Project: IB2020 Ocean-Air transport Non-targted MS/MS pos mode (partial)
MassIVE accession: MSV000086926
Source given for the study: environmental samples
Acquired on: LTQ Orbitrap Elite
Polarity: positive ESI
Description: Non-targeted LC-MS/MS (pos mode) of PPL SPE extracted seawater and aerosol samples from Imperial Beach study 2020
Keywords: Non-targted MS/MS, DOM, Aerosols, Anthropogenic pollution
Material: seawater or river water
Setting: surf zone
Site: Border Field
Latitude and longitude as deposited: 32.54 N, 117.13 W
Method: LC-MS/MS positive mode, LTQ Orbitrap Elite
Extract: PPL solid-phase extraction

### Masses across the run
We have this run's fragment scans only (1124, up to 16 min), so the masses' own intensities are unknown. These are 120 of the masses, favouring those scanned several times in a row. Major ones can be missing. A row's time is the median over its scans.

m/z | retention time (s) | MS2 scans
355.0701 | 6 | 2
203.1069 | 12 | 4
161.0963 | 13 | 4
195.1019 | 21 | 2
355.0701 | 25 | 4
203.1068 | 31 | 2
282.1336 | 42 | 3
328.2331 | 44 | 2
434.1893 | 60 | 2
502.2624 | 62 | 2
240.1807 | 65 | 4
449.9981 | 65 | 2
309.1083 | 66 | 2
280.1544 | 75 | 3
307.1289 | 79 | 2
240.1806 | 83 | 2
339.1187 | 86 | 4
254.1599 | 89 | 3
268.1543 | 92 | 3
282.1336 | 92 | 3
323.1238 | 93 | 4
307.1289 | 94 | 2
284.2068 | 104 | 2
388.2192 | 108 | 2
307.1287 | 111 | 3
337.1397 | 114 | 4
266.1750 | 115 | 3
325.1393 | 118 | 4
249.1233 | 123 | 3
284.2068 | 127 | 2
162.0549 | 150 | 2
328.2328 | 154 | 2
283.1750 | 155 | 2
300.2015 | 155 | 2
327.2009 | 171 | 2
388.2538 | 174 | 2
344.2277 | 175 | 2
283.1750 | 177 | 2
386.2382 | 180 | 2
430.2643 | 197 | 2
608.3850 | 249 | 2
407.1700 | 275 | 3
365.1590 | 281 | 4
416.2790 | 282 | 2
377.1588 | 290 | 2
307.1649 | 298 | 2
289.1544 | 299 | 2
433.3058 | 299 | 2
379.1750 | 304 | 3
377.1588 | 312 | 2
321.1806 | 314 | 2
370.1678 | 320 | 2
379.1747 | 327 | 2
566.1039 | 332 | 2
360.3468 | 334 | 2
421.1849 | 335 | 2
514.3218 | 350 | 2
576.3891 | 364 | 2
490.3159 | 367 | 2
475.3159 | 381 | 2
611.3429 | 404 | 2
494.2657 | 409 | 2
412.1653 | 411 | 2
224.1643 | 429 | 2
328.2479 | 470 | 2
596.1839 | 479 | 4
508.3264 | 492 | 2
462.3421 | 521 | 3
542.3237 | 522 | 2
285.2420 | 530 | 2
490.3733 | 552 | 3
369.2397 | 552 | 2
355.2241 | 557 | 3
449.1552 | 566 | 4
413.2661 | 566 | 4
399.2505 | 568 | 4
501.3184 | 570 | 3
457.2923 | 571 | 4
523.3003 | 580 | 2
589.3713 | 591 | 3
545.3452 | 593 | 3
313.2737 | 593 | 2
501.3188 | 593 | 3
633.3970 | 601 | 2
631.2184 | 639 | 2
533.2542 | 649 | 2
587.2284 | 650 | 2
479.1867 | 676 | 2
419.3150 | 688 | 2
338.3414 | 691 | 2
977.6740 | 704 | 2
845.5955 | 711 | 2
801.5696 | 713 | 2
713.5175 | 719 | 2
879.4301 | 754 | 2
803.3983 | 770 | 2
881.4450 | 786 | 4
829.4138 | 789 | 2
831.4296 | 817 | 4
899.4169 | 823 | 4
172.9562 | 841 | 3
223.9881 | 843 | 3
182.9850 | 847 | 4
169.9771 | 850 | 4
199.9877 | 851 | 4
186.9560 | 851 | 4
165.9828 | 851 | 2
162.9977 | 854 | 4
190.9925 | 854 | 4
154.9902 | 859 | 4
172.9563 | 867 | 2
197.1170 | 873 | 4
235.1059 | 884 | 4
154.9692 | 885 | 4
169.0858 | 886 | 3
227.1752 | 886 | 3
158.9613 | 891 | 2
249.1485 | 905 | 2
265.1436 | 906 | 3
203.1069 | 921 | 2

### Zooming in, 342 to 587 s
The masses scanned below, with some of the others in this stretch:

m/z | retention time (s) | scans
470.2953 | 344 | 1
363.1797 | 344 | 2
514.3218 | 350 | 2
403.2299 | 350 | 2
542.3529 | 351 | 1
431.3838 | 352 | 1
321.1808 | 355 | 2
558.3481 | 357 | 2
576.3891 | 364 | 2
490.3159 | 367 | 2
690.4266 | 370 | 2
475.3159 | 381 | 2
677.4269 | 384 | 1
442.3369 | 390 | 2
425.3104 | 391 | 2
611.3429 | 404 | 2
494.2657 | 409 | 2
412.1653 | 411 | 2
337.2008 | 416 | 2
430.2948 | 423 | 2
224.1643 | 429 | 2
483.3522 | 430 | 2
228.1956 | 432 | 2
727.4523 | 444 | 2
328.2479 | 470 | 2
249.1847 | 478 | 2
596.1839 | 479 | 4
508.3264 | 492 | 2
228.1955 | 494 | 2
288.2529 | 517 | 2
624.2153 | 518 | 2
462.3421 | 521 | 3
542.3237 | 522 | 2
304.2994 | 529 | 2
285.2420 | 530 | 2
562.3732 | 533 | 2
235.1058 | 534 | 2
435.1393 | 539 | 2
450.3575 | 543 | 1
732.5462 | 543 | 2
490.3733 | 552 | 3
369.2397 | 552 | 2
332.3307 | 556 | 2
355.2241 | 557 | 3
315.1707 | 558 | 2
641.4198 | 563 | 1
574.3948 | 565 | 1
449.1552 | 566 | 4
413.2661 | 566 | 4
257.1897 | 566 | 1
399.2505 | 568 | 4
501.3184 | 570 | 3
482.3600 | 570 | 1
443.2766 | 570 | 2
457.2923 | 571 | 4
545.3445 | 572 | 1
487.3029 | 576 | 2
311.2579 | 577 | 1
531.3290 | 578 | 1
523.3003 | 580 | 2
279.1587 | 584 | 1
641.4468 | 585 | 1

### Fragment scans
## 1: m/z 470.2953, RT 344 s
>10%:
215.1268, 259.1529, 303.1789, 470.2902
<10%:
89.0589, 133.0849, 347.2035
Ion C21H44NO10+, likely [M+NH4]+ of C21H40O10; structure open. (p = 0.98).
Chance of each structure for C21H40O10 [M+NH4]+: O=C(O)CCCCCCCC(=O)OCCOCCOCCOCCOCCOCCO (in silico): 21% | not listed: 79%
Assigned peaks: 470.2902 C21H44NO10+ (precursor) | 215.1268 C11H19O4+ | 89.0589 C4H9O2+

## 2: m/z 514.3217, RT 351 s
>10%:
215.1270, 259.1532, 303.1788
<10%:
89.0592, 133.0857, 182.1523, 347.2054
Ion C23H48NO11+, likely [M+NH4]+ of C23H44O11; structure open. (p = 0.88).
Chance of each structure for C23H44O11 [M+NH4]+: O=C(O)CCCCCCCC(=O)OCCOCCOCCOCCOCCOCCOCCO (in silico): 15% | O=C(CCCCCCCC(=O)OCCOCCOCCOCCO)OCCOCCOCCO (in silico): 7% | not listed: 78%
Assigned peaks: 259.1532 C13H23O5+ | 215.1270 C11H19O4+ | 133.0857 C6H13O3+ | 89.0592 C4H9O2+

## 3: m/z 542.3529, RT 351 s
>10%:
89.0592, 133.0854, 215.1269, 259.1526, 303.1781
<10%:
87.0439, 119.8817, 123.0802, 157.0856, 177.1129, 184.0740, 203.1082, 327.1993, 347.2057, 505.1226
Ion C25H52NO11+, likely [M+NH4]+ of C25H48O11; structure open. (p = 0.91).
Assigned peaks: 327.1993 C14H31O8+ | 259.1526 C13H23O5+ | 215.1269 C11H19O4+ | 157.0856 C8H13O3+ | 133.0854 C6H13O3+ | 123.0802 C8H11O+ | 89.0592 C4H9O2+

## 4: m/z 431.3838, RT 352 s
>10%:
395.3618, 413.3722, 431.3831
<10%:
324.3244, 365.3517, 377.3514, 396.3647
Ion C24H51N2O4+, likely [M+H]+ of C24H50N2O4; structure open. (p = 0.89).
Assigned peaks: 431.3831 C24H51N2O4+ (precursor) | 413.3722 C24H49N2O3+ | 395.3618 C24H47N2O2+ | 377.3514 C24H45N2O+ | 324.3244 C21H42NO+

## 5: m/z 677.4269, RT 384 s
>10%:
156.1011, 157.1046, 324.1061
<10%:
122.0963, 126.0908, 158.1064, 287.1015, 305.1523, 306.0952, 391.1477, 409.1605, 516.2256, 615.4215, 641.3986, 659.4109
Small ions: 156.1011 C8H14NO2+, 126.0908 C7H12NO+.

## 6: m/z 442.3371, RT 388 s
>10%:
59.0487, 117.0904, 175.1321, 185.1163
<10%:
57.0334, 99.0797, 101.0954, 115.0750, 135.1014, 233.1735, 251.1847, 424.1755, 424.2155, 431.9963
Likely PPG (7), CC(O)COC(C)COC(C)COC(C)COC(C)COC(C)COC(C)CO (C21H44O8, [M+NH4]+). (p = 0.85).
Chance of each structure for C21H44O8 [M+NH4]+: PPG (7), CC(O)COC(C)COC(C)COC(C)COC(C)COC(C)COC(C)CO: 85% | CC(O)COCC(C)OCC(C)OCC(C)OCC(C)OCC(C)OCC(C)O: 3% | not listed: 12%
Assigned peaks: 251.1847 C12H27O5+ | 233.1735 C12H25O4+ | 185.1163 C10H17O3+ | 175.1321 C9H19O3+ | 135.1014 C6H15O3+ | 117.0904 C6H13O2+ | 115.0750 C6H11O2+ | 99.0797 C6H11O+ | 59.0487 C3H7O+ | 57.0334 C3H5O+

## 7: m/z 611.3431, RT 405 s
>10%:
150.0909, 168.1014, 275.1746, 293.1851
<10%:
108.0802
Ion formula C33H47N4O7+; adduct and structure open. (p = 0.97). Class: Tetrapyrroles and derivatives. This scan alone may not settle the call.
Assigned peaks: 293.1851 C16H25N2O3+ | 275.1746 C16H23N2O2+ | 168.1014 C9H14NO2+ | 150.0909 C9H12NO+

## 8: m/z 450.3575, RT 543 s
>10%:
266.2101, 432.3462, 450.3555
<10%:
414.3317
Mass differences fit H2O to 432.3462. Ranked ion formulas (unconfirmed): C27H48NO4+ 0.96. If right, neutral C27H47NO4, [M+H]+. Assuming C27H48NO4+: fragment formulas: 432.3462 C27H46NO3+, 266.2101 C16H28NO2+.

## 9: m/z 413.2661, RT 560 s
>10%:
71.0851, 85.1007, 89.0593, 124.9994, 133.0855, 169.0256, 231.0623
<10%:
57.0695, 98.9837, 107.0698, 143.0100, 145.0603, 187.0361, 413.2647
Tentatively 2-[2-(2-tridecoxyethoxy)ethoxy]ethyl dihydrogen phosphate, CCCCCCCCCCCCCOCCOCCOCCOP(=O)(O)O or a related isomer (C19H41O7P, [M+H]+). (p = 0.51). Class: Organic phosphoric acids and derivatives.
Chance of each structure for C19H41O7P [M+H]+: 2-[2-(2-tridecoxyethoxy)ethoxy]ethyl dihydrogen phosphate, CCCCCCCCCCCCCOCCOCCOCCOP(=O)(O)O: 37% | CC(C)CCCCCCCCCCOCCOCCOCCOP(=O)(O)O: 23% | CCCCCCCCCCCCCOP(=O)(O)OCCOCCOCCO: 3% | not listed: 37%
Assigned peaks: 413.2647 C19H42O7P+ (precursor) | 231.0623 C6H16O7P+ | 187.0361 C4H12O6P+ | 169.0256 C4H10O5P+ | 143.0100 C2H8O5P+ | 133.0855 C6H13O3+ | 124.9994 C2H6O4P+ | 98.9837 H4O4P+ | 89.0593 C4H9O2+ | 85.1007 C6H13+ | 71.0851 C5H11+ | 57.0695 C4H9+

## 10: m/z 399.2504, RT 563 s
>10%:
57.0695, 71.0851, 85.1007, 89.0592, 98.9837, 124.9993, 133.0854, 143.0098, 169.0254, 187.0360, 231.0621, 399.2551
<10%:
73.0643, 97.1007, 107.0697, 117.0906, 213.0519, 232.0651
Tentatively 2-[2-(2-dodecoxyethoxy)ethoxy]ethyl dihydrogen phosphate, CCCCCCCCCCCCOCCOCCOCCOP(=O)(O)O or a related isomer (C18H39O7P, [M+H]+). (p = 0.51).
Chance of each structure for C18H39O7P [M+H]+: 2-[2-(2-dodecoxyethoxy)ethoxy]ethyl dihydrogen phosphate, CCCCCCCCCCCCOCCOCCOCCOP(=O)(O)O: 39% | not listed: 61%
Assigned peaks: 231.0621 C6H16O7P+ | 213.0519 C6H14O6P+ | 187.0360 C4H12O6P+ | 169.0254 C4H10O5P+ | 143.0098 C2H8O5P+ | 133.0854 C6H13O3+ | 124.9993 C2H6O4P+ | 117.0906 C6H13O2+ | 107.0697 C4H11O3+ | 98.9837 H4O4P+ | 97.1007 C7H13+ | 89.0592 C4H9O2+ | 85.1007 C6H13+ | 73.0643 C4H9O+ | 71.0851 C5H11+ | 57.0695 C4H9+

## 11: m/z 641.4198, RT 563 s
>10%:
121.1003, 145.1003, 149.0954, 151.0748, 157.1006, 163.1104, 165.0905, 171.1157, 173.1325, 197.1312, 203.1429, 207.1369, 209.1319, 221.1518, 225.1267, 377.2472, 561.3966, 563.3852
Ion C42H57O5+, likely [M+H]+ of C42H56O5; structure open. This scan alone may not settle the call. (p = 0.72).
Chance of each structure for C42H58O6 [M+H-H2O]+: Fucoxanthin, CC(=O)OC1CC(C)(C)C(=C=CC(C)=CC=CC(C)=CC=CC=C(C)C=CC=C(C)C(=O)CC23OC2(C)CC(O)CC3(C)C)C(C)(O)C1: 18% | not listed: 82%
Assigned peaks: 563.3852 C40H51O2+ | 377.2472 C26H33O2+ | 225.1267 C16H17O+ | 221.1518 C14H21O2+ | 209.1319 C16H17+ | 207.1369 C13H19O2+ | 203.1429 C14H19O+ | 197.1312 C15H17+ | 173.1325 C13H17+ | 171.1157 C13H15+ | 165.0905 C10H13O2+ | 163.1104 C11H15O+ | 157.1006 C12H13+ | 151.0748 C9H11O2+ | 149.0954 C10H13O+ | 145.1003 C11H13+ | 121.1003 C9H13+

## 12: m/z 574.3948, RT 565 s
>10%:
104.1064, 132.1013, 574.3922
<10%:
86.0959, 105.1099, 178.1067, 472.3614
Ranked ion formulas (unconfirmed): C30H56NO9+ 0.82. Assuming C30H56NO9+: fragment formulas: 472.3614 C26H50NO6+, 132.1013 C6H14NO2+, 104.1064 C5H14NO+.

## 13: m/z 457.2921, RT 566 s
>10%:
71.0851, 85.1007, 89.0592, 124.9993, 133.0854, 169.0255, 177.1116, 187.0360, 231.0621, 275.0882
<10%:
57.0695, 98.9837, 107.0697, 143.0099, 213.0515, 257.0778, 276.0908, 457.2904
Tentatively CCCCCCCCCCCCCOCCOCCOCCOCCOP(=O)(O)O or a related isomer (C21H45O8P, [M+H]+). (p = 0.51). Class: Organic phosphoric acids and derivatives.
Chance of each structure for C21H45O8P [M+H]+: CCCCCCCCCCCCCOCCOCCOCCOCCOP(=O)(O)O: 32% | CC(C)CCCCCCCCCCOCCOCCOCCOCCOP(=O)(O)O (in silico): 3% | not listed: 65%
Assigned peaks: 457.2904 C21H46O8P+ (precursor) | 275.0882 C8H20O8P+ | 257.0778 C8H18O7P+ | 231.0621 C6H16O7P+ | 213.0515 C6H14O6P+ | 187.0360 C4H12O6P+ | 177.1116 C8H17O4+ | 169.0255 C4H10O5P+ | 143.0099 C2H8O5P+ | 133.0854 C6H13O3+ | 124.9993 C2H6O4P+ | 98.9837 H4O4P+ | 89.0592 C4H9O2+ | 85.1007 C6H13+ | 71.0851 C5H11+ | 57.0695 C4H9+

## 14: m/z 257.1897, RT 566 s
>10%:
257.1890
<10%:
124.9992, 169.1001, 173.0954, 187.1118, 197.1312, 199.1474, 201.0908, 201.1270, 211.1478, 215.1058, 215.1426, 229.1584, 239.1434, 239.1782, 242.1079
Ion formula C18H25O+; adduct and structure open. (p = 0.98).
Assigned peaks: 257.1890 C18H25O+ (precursor) | 239.1782 C18H23+ | 229.1584 C16H21O+ | 215.1426 C15H19O+ | 211.1478 C16H19+ | 201.1270 C14H17O+ | 199.1474 C15H19+ | 197.1312 C15H17+ | 187.1118 C13H15O+ | 173.0954 C12H13O+ | 169.1001 C13H13+

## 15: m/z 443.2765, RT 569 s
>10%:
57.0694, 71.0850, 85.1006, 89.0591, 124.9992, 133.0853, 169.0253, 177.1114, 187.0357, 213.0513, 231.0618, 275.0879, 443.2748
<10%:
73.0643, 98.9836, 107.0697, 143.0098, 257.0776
Tentatively CCCCCCCCCCCCOCCOCCOCCOCCOP(=O)(O)O or a related isomer (C20H43O8P, [M+H]+). (p = 0.65). Class: Organic phosphoric acids and derivatives.
Assigned peaks: 443.2748 C20H44O8P+ (precursor) | 275.0879 C8H20O8P+ | 257.0776 C8H18O7P+ | 231.0618 C6H16O7P+ | 213.0513 C6H14O6P+ | 187.0357 C4H12O6P+ | 177.1114 C8H17O4+ | 169.0253 C4H10O5P+ | 143.0098 C2H8O5P+ | 133.0853 C6H13O3+ | 124.9992 C2H6O4P+ | 107.0697 C4H11O3+ | 98.9836 H4O4P+ | 89.0591 C4H9O2+ | 85.1006 C6H13+ | 73.0643 C4H9O+ | 71.0850 C5H11+ | 57.0694 C4H9+

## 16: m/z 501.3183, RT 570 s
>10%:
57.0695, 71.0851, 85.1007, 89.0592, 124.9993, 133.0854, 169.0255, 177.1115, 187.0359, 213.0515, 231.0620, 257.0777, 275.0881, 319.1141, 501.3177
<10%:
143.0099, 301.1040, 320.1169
Tentatively CCCCCCCCCCCCCOCCOCCOCCOCCOCCOP(=O)(O)O or a related isomer (C23H49O9P, [M+H]+). (p = 0.51). Class: Organic phosphoric acids and derivatives.
Chance of each structure for C23H49O9P [M+H]+: CCCCCCCCCCCCCOCCOCCOCCOCCOCCOP(=O)(O)O: 21% | not listed: 79%
Assigned peaks: 501.3177 C23H50O9P+ (precursor) | 319.1141 C10H24O9P+ | 301.1040 C10H22O8P+ | 275.0881 C8H20O8P+ | 257.0777 C8H18O7P+ | 231.0620 C6H16O7P+ | 213.0515 C6H14O6P+ | 187.0359 C4H12O6P+ | 177.1115 C8H17O4+ | 169.0255 C4H10O5P+ | 143.0099 C2H8O5P+ | 133.0854 C6H13O3+ | 124.9993 C2H6O4P+ | 89.0592 C4H9O2+ | 85.1007 C6H13+ | 71.0851 C5H11+ | 57.0695 C4H9+

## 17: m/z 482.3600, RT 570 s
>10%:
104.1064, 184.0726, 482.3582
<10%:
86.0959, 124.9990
Probably LPC O-16:0, C24H52NO6P, as [M+H]+. (p = 0.84).
Assigned peaks: 482.3582 C24H53NO6P+ (precursor) | 184.0726 C5H15NO4P+ | 104.1064 C5H14NO+ | 86.0959 C5H12N+

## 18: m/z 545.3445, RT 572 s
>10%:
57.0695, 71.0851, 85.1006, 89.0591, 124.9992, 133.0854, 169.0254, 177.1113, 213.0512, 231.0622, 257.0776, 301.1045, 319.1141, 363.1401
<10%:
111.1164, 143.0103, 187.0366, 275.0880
Tentatively CCCCCCCCCCCCCOCCOCCOCCOCCOCCOCCOP(=O)(O)O or a related isomer (C25H53O10P, [M+H]+). (p = 0.51). Class: Organic phosphoric acids and derivatives.
Chance of each structure for C25H53O10P [M+H]+: CCCCCCCCCCCCCOCCOCCOCCOCCOCCOCCOP(=O)(O)O: 18% | CC(C)CCCCCCCCCCOCCOCCOCCOCCOCCOCCOP(=O)(O)O: 8% | not listed: 74%
Assigned peaks: 363.1401 C12H28O10P+ | 319.1141 C10H24O9P+ | 301.1045 C10H22O8P+ | 275.0880 C8H20O8P+ | 257.0776 C8H18O7P+ | 231.0622 C6H16O7P+ | 213.0512 C6H14O6P+ | 187.0366 C4H12O6P+ | 177.1113 C8H17O4+ | 169.0254 C4H10O5P+ | 143.0103 C2H8O5P+ | 133.0854 C6H13O3+ | 124.9992 C2H6O4P+ | 89.0591 C4H9O2+ | 85.1006 C6H13+ | 71.0851 C5H11+ | 57.0695 C4H9+

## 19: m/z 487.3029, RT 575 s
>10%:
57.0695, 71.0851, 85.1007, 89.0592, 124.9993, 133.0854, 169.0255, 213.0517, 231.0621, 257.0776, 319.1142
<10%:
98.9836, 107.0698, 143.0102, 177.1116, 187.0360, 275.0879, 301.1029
Tentatively CCCCCCCCCCCCOCCOCCOCCOCCOCCOP(=O)(O)O or a related isomer (C22H47O9P, [M+H]+). (p = 0.66). Class: Organic phosphoric acids and derivatives.
Assigned peaks: 319.1142 C10H24O9P+ | 301.1029 C10H22O8P+ | 275.0879 C8H20O8P+ | 257.0776 C8H18O7P+ | 231.0621 C6H16O7P+ | 213.0517 C6H14O6P+ | 187.0360 C4H12O6P+ | 177.1116 C8H17O4+ | 169.0255 C4H10O5P+ | 143.0102 C2H8O5P+ | 133.0854 C6H13O3+ | 124.9993 C2H6O4P+ | 107.0698 C4H11O3+ | 98.9836 H4O4P+ | 89.0592 C4H9O2+ | 85.1007 C6H13+ | 71.0851 C5H11+ | 57.0695 C4H9+

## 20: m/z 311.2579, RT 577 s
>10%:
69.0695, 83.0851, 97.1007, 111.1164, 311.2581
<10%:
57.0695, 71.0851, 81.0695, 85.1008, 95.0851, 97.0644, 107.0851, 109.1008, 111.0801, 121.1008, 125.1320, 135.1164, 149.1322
Ion C19H35O3+, likely [M+H-H2O]+ of C19H36O4; structure open. (p = 0.87). Class: Glycerolipids.
Assigned peaks: 311.2581 C19H35O3+ (precursor) | 149.1322 C11H17+ | 135.1164 C10H15+ | 125.1320 C9H17+ | 121.1008 C9H13+ | 111.1164 C8H15+ | 111.0801 C7H11O+ | 109.1008 C8H13+ | 107.0851 C8H11+ | 97.1007 C7H13+ | 97.0644 C6H9O+ | 95.0851 C7H11+ | 85.1008 C6H13+ | 83.0851 C6H11+ | 81.0695 C6H9+ | 71.0851 C5H11+ | 69.0695 C5H9+ | 57.0695 C4H9+

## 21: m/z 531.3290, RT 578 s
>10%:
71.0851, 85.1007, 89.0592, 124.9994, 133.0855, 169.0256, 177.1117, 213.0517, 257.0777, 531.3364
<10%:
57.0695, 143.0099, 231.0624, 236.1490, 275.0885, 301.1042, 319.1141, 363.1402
Small ions: 133.0855 C6H13O3+, 89.0592 C4H9O2+, 85.1007 C6H13+, 71.0851 C5H11+, 57.0695 C4H9+. Possible markers: 133.0855 (polyethylene glycol unit), 89.0592 (polyethylene glycol unit). Ranked ion formulas (unconfirmed): C29H48NaO7+ 0.38.

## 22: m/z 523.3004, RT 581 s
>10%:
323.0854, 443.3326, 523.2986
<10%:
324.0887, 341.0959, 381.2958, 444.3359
Ion C23H49NaO9P+, likely [M+Na]+ of C23H49O9P; structure open. (p = 0.84). Class: Organic phosphoric acids and derivatives.
Chance of each structure for C23H49O9P [M+Na]+: CCCCCCCCCCCCCOCCOCCOCCOCCOCCOP(=O)(O)O: 32% | CC(C)CCCCCCCCCCOCCOCCOCCOCCOCCOP(=O)(O)O (in silico): 5% | not listed: 63%
Assigned peaks: 523.2986 C23H49NaO9P+ (precursor) | 443.3326 C23H48NaO6+ | 381.2958 C21H42NaO4+ | 341.0959 C10H23NaO9P+ | 323.0854 C10H21NaO8P+

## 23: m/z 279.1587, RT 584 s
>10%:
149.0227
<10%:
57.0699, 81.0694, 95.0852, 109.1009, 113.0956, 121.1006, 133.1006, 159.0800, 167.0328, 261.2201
Ion C16H23O4+, likely [M+H]+ of C16H22O4; structure open. (p = 0.95).
Assigned peaks: 167.0328 C8H7O4+ | 149.0227 C8H5O3+ | 113.0956 C7H13O+ | 109.1009 C8H13+ | 95.0852 C7H11+ | 81.0694 C6H9+

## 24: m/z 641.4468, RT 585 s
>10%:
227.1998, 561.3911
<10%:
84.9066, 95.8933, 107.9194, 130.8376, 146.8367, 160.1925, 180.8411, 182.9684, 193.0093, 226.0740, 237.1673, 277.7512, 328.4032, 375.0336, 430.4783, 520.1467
[M+H]+ of C32H64O12; probably CCCCCCCCCCCC(=O)OCCOCCOCCOCCOCCOCCOCCOCCOCCOCCO or a near isomer. (p = 0.73). Class: Fatty Acyls. This scan alone may not settle the call.
Assigned peaks: 227.1998 C14H27O2+

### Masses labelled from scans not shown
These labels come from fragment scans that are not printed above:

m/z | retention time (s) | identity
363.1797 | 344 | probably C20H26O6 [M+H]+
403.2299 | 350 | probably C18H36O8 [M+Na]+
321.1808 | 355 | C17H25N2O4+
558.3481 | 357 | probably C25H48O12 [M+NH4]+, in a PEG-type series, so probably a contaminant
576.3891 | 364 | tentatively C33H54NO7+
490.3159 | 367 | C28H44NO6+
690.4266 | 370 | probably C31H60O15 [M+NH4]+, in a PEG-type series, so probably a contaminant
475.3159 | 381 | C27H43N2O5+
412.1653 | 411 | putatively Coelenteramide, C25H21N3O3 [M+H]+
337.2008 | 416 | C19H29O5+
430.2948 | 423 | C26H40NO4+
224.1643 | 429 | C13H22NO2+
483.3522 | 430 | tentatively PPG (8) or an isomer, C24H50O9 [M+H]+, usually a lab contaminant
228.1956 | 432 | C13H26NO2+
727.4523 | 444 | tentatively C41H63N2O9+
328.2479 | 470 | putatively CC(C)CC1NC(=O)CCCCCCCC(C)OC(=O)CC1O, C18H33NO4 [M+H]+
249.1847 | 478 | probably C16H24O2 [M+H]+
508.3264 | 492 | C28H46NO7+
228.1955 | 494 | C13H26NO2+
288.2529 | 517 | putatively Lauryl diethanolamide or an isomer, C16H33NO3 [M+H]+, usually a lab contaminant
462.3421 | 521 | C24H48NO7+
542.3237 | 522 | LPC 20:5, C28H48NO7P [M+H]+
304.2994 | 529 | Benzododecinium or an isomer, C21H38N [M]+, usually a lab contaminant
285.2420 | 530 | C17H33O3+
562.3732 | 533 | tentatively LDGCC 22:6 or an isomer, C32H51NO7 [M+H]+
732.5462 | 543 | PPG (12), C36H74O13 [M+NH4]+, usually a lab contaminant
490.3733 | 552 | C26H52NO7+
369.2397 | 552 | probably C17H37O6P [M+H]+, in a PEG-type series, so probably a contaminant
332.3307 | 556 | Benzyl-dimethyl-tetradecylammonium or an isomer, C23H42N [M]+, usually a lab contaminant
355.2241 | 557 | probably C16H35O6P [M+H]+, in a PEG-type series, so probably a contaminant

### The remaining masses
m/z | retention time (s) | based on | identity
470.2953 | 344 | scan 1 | probably C21H40O10 [M+NH4]+, in a PEG-type series, so probably a contaminant
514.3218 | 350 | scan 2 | probably C23H44O11 [M+NH4]+, in a PEG-type series, so probably a contaminant
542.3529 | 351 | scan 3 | probably C25H48O11 [M+NH4]+
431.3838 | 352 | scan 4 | probably C24H50N2O4 [M+H]+
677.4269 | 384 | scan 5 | unknown
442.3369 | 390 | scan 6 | likely PPG (7), C21H44O8 [M+NH4]+, usually a lab contaminant
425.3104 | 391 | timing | probably [M+H]+ of the molecule that gives 442.3369 (likely PPG (7)), usually a lab contaminant
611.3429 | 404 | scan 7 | probably C33H47N4O7+
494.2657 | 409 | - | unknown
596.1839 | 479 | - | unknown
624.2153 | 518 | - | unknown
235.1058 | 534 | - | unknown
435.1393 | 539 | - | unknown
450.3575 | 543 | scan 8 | unknown
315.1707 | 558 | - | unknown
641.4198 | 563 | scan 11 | probably C42H56O5 [M+H]+
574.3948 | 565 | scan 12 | unknown
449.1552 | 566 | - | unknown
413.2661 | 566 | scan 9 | tentatively 2-[2-(2-tridecoxyethoxy)ethoxy]ethyl dihydrogen phosphate or an isomer, C19H41O7P [M+H]+, usually a lab contaminant
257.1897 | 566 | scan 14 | C18H25O+
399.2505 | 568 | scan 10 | tentatively 2-[2-(2-dodecoxyethoxy)ethoxy]ethyl dihydrogen phosphate or an isomer, C18H39O7P [M+H]+, usually a lab contaminant
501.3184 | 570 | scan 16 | tentatively CCCCCCCCCCCCCOCCOCCOCCOCCOCCOP(=O)(O)O or an isomer, C23H49O9P [M+H]+, usually a lab contaminant
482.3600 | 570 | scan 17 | likely LPC O-16:0, C24H52NO6P [M+H]+
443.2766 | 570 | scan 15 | tentatively CCCCCCCCCCCCOCCOCCOCCOCCOP(=O)(O)O or an isomer, C20H43O8P [M+H]+, usually a lab contaminant
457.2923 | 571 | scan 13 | tentatively CCCCCCCCCCCCCOCCOCCOCCOCCOP(=O)(O)O or an isomer, C21H45O8P [M+H]+, usually a lab contaminant
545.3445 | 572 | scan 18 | tentatively CCCCCCCCCCCCCOCCOCCOCCOCCOCCOCCOP(=O)(O)O or an isomer, C25H53O10P [M+H]+, usually a lab contaminant
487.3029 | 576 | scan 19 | tentatively CCCCCCCCCCCCOCCOCCOCCOCCOCCOP(=O)(O)O or an isomer, C22H47O9P [M+H]+, usually a lab contaminant
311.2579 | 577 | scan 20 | probably C19H36O4 [M+H-H2O]+
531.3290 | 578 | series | probably an ethoxylated polymer, in a series 44.026 Da apart in neutral mass
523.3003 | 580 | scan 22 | probably C23H49O9P [M+Na]+
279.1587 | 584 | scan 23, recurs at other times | probably C16H22O4 [M+H]+ (perhaps background, or a peak's tail)
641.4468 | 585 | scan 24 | likely CCCCCCCCCCCC(=O)OCCOCCOCCOCCOCCOCCOCCOCCOCCOCCO or an isomer, C32H64O12 [M+H]+, usually a lab contaminant

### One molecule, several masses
- At 390 s, 2 masses probably come from one molecule, likely PPG (7) (C21H44O8), usually a lab contaminant: 442.3369 [M+NH4]+ and 425.3104 [M+H]+.